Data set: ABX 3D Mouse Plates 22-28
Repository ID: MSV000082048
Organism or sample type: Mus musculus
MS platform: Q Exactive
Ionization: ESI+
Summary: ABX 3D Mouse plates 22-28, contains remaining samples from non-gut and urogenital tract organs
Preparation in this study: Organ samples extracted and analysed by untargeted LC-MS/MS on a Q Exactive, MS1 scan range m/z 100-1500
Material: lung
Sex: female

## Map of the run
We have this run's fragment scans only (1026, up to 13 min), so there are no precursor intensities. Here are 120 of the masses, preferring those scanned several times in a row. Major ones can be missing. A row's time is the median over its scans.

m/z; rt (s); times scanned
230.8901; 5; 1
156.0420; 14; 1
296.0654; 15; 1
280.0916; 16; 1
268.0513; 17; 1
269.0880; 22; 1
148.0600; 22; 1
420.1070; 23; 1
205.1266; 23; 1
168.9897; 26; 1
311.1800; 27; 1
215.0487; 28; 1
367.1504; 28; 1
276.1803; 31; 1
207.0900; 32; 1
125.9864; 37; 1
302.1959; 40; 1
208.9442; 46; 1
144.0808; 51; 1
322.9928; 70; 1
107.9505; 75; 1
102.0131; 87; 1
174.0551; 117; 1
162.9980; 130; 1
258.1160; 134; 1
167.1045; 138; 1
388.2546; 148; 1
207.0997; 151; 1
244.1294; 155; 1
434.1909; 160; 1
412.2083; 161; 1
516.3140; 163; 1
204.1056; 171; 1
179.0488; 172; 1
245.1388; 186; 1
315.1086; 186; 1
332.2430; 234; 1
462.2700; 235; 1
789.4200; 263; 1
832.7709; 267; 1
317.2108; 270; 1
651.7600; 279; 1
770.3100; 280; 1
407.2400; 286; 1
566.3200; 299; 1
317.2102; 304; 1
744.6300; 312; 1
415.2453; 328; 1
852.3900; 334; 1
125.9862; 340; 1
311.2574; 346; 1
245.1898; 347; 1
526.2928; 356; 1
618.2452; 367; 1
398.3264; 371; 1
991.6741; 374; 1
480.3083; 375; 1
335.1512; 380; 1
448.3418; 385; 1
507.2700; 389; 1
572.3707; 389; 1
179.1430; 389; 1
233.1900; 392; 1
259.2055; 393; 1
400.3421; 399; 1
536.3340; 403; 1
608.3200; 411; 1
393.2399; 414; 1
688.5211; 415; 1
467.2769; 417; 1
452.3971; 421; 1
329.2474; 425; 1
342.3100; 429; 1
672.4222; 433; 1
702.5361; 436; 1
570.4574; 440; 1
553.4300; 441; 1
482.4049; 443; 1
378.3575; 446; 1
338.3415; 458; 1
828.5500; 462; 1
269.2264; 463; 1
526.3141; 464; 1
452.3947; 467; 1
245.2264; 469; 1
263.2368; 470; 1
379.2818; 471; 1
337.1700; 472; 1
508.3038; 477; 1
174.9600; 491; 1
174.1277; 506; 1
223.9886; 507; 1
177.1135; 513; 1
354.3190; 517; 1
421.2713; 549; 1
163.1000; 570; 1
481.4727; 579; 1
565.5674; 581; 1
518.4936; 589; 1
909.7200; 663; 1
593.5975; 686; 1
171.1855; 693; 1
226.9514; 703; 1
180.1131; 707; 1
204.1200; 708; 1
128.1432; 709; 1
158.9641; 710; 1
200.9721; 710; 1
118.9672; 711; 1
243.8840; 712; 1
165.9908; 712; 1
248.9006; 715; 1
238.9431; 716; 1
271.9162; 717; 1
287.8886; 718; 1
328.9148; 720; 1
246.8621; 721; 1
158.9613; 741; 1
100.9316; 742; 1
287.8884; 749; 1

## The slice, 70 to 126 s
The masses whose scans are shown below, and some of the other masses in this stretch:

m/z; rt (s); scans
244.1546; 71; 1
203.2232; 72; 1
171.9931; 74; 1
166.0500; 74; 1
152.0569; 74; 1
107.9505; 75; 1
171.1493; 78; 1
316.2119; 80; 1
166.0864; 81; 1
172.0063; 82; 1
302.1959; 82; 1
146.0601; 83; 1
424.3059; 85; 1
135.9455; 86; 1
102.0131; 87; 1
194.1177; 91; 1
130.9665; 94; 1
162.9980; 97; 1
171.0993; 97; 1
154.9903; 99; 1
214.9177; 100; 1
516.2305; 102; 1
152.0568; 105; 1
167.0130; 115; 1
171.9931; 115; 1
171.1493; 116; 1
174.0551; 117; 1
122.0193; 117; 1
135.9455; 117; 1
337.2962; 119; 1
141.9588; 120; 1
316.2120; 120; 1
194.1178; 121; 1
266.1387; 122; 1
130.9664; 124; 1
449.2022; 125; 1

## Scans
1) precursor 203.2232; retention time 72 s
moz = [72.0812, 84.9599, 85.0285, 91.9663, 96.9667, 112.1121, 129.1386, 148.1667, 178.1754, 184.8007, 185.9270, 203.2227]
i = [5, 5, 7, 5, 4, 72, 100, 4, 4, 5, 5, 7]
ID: Likely Spermine, NCCCNCCCCNCCCN (C10H26N4, [M+H]+). Likely class: Organonitrogen compounds.
Candidates for C10H26N4 [M+H]+, with the chance of each: Spermine, NCCCNCCCCNCCCN (90%) | not listed (10%)
Peak assignments: m/z 72.0812 C4H10N+ | m/z 129.1386 C7H17N2+ loss of C3H10N2 | m/z 203.2227 precursor

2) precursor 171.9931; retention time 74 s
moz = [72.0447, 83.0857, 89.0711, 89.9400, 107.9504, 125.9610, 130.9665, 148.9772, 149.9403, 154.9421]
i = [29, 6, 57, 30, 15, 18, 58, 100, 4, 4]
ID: Reads as inorganic or metal-containing ion.

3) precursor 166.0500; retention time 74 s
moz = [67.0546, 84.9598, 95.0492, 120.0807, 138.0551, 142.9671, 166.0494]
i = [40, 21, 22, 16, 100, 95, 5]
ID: Composition C8H8NO3+; not identified further. A better scan would help confirm this.
Peak assignments: m/z 67.0546 C5H7+ loss of C3HNO3 | m/z 95.0492 C6H7O+ loss of C2HNO2 | m/z 138.0551 C7H8NO2+ loss of CO | m/z 166.0494 precursor

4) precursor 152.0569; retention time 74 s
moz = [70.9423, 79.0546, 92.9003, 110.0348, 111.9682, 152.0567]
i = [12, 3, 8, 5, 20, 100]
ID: Composition C5H6N5O+; not identified further. A better scan would help confirm this.

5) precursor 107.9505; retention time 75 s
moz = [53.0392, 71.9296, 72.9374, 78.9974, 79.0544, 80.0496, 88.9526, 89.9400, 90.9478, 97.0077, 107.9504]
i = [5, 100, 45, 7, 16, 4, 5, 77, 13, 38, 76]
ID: Reads as inorganic or metal-containing ion.

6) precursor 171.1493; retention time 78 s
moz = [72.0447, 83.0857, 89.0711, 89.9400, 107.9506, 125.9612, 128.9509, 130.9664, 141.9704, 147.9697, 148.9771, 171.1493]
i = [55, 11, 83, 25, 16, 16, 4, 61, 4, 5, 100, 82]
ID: Ion formula probably C9H19N2O+.

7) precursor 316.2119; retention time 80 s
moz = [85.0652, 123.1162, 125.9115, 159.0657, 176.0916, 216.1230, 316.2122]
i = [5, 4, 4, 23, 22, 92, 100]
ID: [M+H]+ of C16H29NO5; best candidate, uncertain: COC(=O)CCC(=O)OCCN1C(C)(C)CC(O)CC1(C)C.
Candidates for C16H29NO5 [M+H]+, with the chance of each: COC(=O)CCC(=O)OCCN1C(C)(C)CC(O)CC1(C)C (64%) | C=C(CC(=O)OC)OOCCN1C(C)(C)CC(O)CC1(C)C (6%) | COC(=O)CCC(=O)OCCN1C(C)(C)CCC(O)C1(C)C (3%) | not listed (27%)
Peak assignments: m/z 85.0652 C5H9O+ | m/z 123.1162 C9H15+ | m/z 159.0657 C7H11O4+ | m/z 176.0916 C7H14NO4+ | m/z 216.1230 C10H18NO4+ | m/z 316.2122 precursor

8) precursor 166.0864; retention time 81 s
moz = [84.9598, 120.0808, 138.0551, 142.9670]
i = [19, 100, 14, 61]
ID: C9H12NO2+; most likely C9H11NO2 as [M+H]+. No structure assigned.
Peak assignments: m/z 120.0808 C8H10N+ loss of CH2O2 | m/z 138.0551 C7H8NO2+ loss of C2H4

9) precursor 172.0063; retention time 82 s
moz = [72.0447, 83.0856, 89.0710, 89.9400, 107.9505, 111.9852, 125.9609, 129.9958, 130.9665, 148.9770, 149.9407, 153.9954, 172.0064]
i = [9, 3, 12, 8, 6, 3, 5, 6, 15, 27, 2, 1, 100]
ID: Ion formula probably C6H6NO3S+. This spectrum alone may not be enough to confirm it.

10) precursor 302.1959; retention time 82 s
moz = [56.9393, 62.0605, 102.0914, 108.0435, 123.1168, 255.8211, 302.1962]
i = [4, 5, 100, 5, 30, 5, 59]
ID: Tentatively CC1(C)CC(OC(=O)CCC(=O)O)CC(C)(C)N1CCO or a related isomer (C15H27NO5, [M+H]+).
Candidates for C15H27NO5 [M+H]+, with the chance of each: CC1(C)CC(OC(=O)CCC(=O)O)CC(C)(C)N1CCO (41%) | not listed (59%)
Peak assignments: m/z 62.0605 C2H8NO+ | m/z 102.0914 C5H12NO+ | m/z 108.0435 C6H6NO+ | m/z 123.1168 C9H15+ | m/z 302.1962 precursor

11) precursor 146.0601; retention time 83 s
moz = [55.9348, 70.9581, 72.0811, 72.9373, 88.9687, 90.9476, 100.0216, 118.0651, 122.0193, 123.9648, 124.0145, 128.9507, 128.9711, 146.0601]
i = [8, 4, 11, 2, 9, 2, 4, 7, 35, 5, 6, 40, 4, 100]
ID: Composition C9H8NO+; not identified further.

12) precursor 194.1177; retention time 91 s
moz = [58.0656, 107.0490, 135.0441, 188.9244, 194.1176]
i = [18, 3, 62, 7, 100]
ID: [M]+ of C11H16NO2; best candidate, uncertain: (4-carboxyphenyl)methyl-trimethylazanium, C[N+](C)(C)Cc1ccc(C(=O)O)cc1.
Candidates for C11H16NO2 [M]+, with the chance of each: (4-carboxyphenyl)methyl-trimethylazanium, C[N+](C)(C)Cc1ccc(C(=O)O)cc1 (57%) | (3-carboxyphenyl)methyl-trimethylazanium, C[N+](C)(C)Cc1cccc(C(=O)O)c1 (6%) | not listed (37%)
Peak assignments: m/z 58.0656 C3H8N+ | m/z 107.0490 C7H7O+ loss of C4H9NO | m/z 135.0441 C8H7O2+ loss of C3H9N | m/z 194.1176 precursor

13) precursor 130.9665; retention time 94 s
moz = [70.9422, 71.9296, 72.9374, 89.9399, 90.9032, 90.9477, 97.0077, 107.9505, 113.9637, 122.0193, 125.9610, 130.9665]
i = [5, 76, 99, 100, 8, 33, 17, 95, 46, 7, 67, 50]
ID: Likely iron adduct ion: FeC2H5NO2+.

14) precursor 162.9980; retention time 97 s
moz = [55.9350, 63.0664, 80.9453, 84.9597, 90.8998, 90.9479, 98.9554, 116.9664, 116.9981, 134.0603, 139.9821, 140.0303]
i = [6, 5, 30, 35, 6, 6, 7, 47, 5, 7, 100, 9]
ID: Reads as inorganic or metal-containing ion.

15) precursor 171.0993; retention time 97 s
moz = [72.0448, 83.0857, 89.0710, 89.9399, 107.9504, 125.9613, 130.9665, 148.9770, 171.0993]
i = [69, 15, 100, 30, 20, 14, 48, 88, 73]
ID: No confident match or formula.

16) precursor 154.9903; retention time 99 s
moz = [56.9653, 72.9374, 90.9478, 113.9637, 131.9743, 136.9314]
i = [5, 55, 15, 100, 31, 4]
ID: Reads as inorganic or metal-containing ion.

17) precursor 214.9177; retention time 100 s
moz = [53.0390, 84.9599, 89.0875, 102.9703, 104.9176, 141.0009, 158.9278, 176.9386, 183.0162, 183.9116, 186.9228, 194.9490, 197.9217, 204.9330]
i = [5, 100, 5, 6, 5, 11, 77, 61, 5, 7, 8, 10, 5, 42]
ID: Reads as inorganic or metal-containing ion.

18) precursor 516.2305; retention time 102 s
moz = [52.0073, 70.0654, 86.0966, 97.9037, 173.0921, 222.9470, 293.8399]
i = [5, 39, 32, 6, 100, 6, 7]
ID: C21H34N5O10+; most likely C21H33N5O10 as [M+H]+. No structure assigned. Likely class: Polypeptides.
Peak assignments: m/z 70.0654 C4H8N+ | m/z 86.0966 C5H12N+ | m/z 173.0921 C7H13N2O3+

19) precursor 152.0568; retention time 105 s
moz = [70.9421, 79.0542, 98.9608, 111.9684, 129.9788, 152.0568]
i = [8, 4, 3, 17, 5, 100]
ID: Composition C5H6N5O+; not identified further. A better scan would help confirm this.

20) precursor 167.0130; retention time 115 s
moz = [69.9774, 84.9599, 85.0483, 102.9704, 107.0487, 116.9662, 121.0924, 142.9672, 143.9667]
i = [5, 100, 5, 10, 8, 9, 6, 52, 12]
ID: Reads as inorganic or metal-containing ion. A better scan would help confirm this.

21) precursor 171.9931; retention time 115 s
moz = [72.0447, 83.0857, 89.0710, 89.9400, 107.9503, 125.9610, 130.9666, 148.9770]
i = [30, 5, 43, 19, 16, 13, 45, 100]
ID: Reads as inorganic or metal-containing ion.

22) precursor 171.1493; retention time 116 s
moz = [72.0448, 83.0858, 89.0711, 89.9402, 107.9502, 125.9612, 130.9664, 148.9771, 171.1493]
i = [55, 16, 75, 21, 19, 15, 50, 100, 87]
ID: Ion formula probably C9H19N2O+.

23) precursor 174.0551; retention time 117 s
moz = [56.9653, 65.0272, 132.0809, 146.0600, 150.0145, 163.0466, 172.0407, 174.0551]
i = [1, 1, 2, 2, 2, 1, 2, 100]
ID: C10H8NO2+; most likely C10H7NO2 as [M+H]+. No structure assigned.

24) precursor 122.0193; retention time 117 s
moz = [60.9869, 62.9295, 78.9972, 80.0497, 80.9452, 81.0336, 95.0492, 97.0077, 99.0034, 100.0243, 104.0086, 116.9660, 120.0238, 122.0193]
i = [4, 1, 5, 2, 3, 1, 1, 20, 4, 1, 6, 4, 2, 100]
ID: Losses from the precursor: H2O to 104.0086.

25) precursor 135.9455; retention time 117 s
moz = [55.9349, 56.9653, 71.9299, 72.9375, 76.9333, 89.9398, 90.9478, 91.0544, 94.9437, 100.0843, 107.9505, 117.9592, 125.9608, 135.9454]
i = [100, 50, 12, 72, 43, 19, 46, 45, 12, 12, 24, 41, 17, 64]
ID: Reads as inorganic or metal-containing ion.

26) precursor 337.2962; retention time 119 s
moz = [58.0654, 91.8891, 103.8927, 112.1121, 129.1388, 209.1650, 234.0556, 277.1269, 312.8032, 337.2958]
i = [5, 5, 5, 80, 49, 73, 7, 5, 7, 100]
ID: Ion formula probably C19H37N4O+.
Peak assignments: m/z 58.0654 C3H8N+ | m/z 112.1121 C7H14N+ | m/z 129.1388 C7H17N2+ | m/z 209.1650 C12H21N2O+ | m/z 337.2958 precursor

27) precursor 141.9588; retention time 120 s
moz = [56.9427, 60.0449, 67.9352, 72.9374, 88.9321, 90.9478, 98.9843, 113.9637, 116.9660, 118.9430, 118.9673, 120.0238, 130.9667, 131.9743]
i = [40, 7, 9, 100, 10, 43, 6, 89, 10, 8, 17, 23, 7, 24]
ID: Reads as inorganic or metal-containing ion.

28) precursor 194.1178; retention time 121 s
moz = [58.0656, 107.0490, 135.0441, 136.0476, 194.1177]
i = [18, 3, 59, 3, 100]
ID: [M]+ of C11H16NO2; best candidate, uncertain: (4-carboxyphenyl)methyl-trimethylazanium, C[N+](C)(C)Cc1ccc(C(=O)O)cc1.
Candidates for C11H16NO2 [M]+, with the chance of each: (4-carboxyphenyl)methyl-trimethylazanium, C[N+](C)(C)Cc1ccc(C(=O)O)cc1 (58%) | (3-carboxyphenyl)methyl-trimethylazanium, C[N+](C)(C)Cc1cccc(C(=O)O)c1 (6%) | not listed (36%)
Peak assignments: m/z 58.0656 C3H8N+ | m/z 107.0490 C7H7O+ loss of C4H9NO | m/z 135.0441 C8H7O2+ loss of C3H9N | m/z 194.1177 precursor

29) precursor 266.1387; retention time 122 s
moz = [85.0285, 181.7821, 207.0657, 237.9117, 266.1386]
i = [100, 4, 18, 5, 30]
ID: Composition C14H20NO4+; not identified further. A better scan would help confirm this.
Peak assignments: m/z 85.0285 C4H5O2+ | m/z 207.0657 C11H11O4+ loss of C3H9N | m/z 266.1386 precursor

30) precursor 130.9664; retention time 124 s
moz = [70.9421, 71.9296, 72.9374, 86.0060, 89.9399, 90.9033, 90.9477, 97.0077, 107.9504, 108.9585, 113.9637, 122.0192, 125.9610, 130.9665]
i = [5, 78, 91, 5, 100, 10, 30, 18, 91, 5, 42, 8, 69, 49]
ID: Likely iron adduct ion: FeC2H5NO2+.

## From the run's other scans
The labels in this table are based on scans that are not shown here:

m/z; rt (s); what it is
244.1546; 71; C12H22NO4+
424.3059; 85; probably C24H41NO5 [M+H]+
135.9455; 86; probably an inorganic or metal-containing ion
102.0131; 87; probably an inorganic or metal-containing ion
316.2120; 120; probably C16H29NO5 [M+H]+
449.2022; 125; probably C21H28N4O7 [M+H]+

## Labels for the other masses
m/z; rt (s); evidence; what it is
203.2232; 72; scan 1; likely Spermine, C10H26N4 [M+H]+
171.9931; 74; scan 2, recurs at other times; probably an inorganic or metal-containing ion (perhaps background, or a peak's tail)
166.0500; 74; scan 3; probably C8H8NO3+
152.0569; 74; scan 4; probably C5H6N5O+
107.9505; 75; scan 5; probably an inorganic or metal-containing ion
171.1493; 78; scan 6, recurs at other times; tentatively C9H19N2O+ (perhaps background, or a peak's tail)
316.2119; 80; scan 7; tentatively COC(=O)CCC(=O)OCCN1C(C)(C)CC(O)CC1(C)C, C16H29NO5 [M+H]+, usually a lab contaminant
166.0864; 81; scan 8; probably C9H11NO2 [M+H]+
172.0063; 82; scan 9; tentatively C6H6NO3S+
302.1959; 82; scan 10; tentatively CC1(C)CC(OC(=O)CCC(=O)O)CC(C)(C)N1CCO or an isomer, C15H27NO5 [M+H]+, usually a lab contaminant
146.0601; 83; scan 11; probably C9H8NO+
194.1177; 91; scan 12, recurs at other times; tentatively (4-carboxyphenyl)methyl-trimethylazanium, C11H16NO2 [M]+, usually a lab contaminant (perhaps background, or a peak's tail)
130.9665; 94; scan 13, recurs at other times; probably an iron adduct ion (perhaps background, or a peak's tail)
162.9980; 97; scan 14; probably an inorganic or metal-containing ion
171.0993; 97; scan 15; no label
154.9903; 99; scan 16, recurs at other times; probably an inorganic or metal-containing ion (perhaps background, or a peak's tail)
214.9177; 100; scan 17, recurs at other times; probably an inorganic or metal-containing ion (perhaps background, or a peak's tail)
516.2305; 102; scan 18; probably C21H33N5O10 [M+H]+
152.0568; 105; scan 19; probably C5H6N5O+
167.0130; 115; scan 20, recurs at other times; probably an inorganic or metal-containing ion (perhaps background, or a peak's tail)
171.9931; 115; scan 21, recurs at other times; probably an inorganic or metal-containing ion (perhaps background, or a peak's tail)
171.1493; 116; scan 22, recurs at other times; tentatively C9H19N2O+ (perhaps background, or a peak's tail)
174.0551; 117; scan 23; probably C10H7NO2 [M+H]+
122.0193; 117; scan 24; no label
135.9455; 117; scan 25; probably an inorganic or metal-containing ion
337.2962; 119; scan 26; tentatively C19H37N4O+
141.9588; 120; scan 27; probably an inorganic or metal-containing ion
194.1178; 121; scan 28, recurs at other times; tentatively (4-carboxyphenyl)methyl-trimethylazanium, C11H16NO2 [M]+, usually a lab contaminant (perhaps background, or a peak's tail)
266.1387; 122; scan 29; probably C14H20NO4+
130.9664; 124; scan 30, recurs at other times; probably an iron adduct ion (perhaps background, or a peak's tail)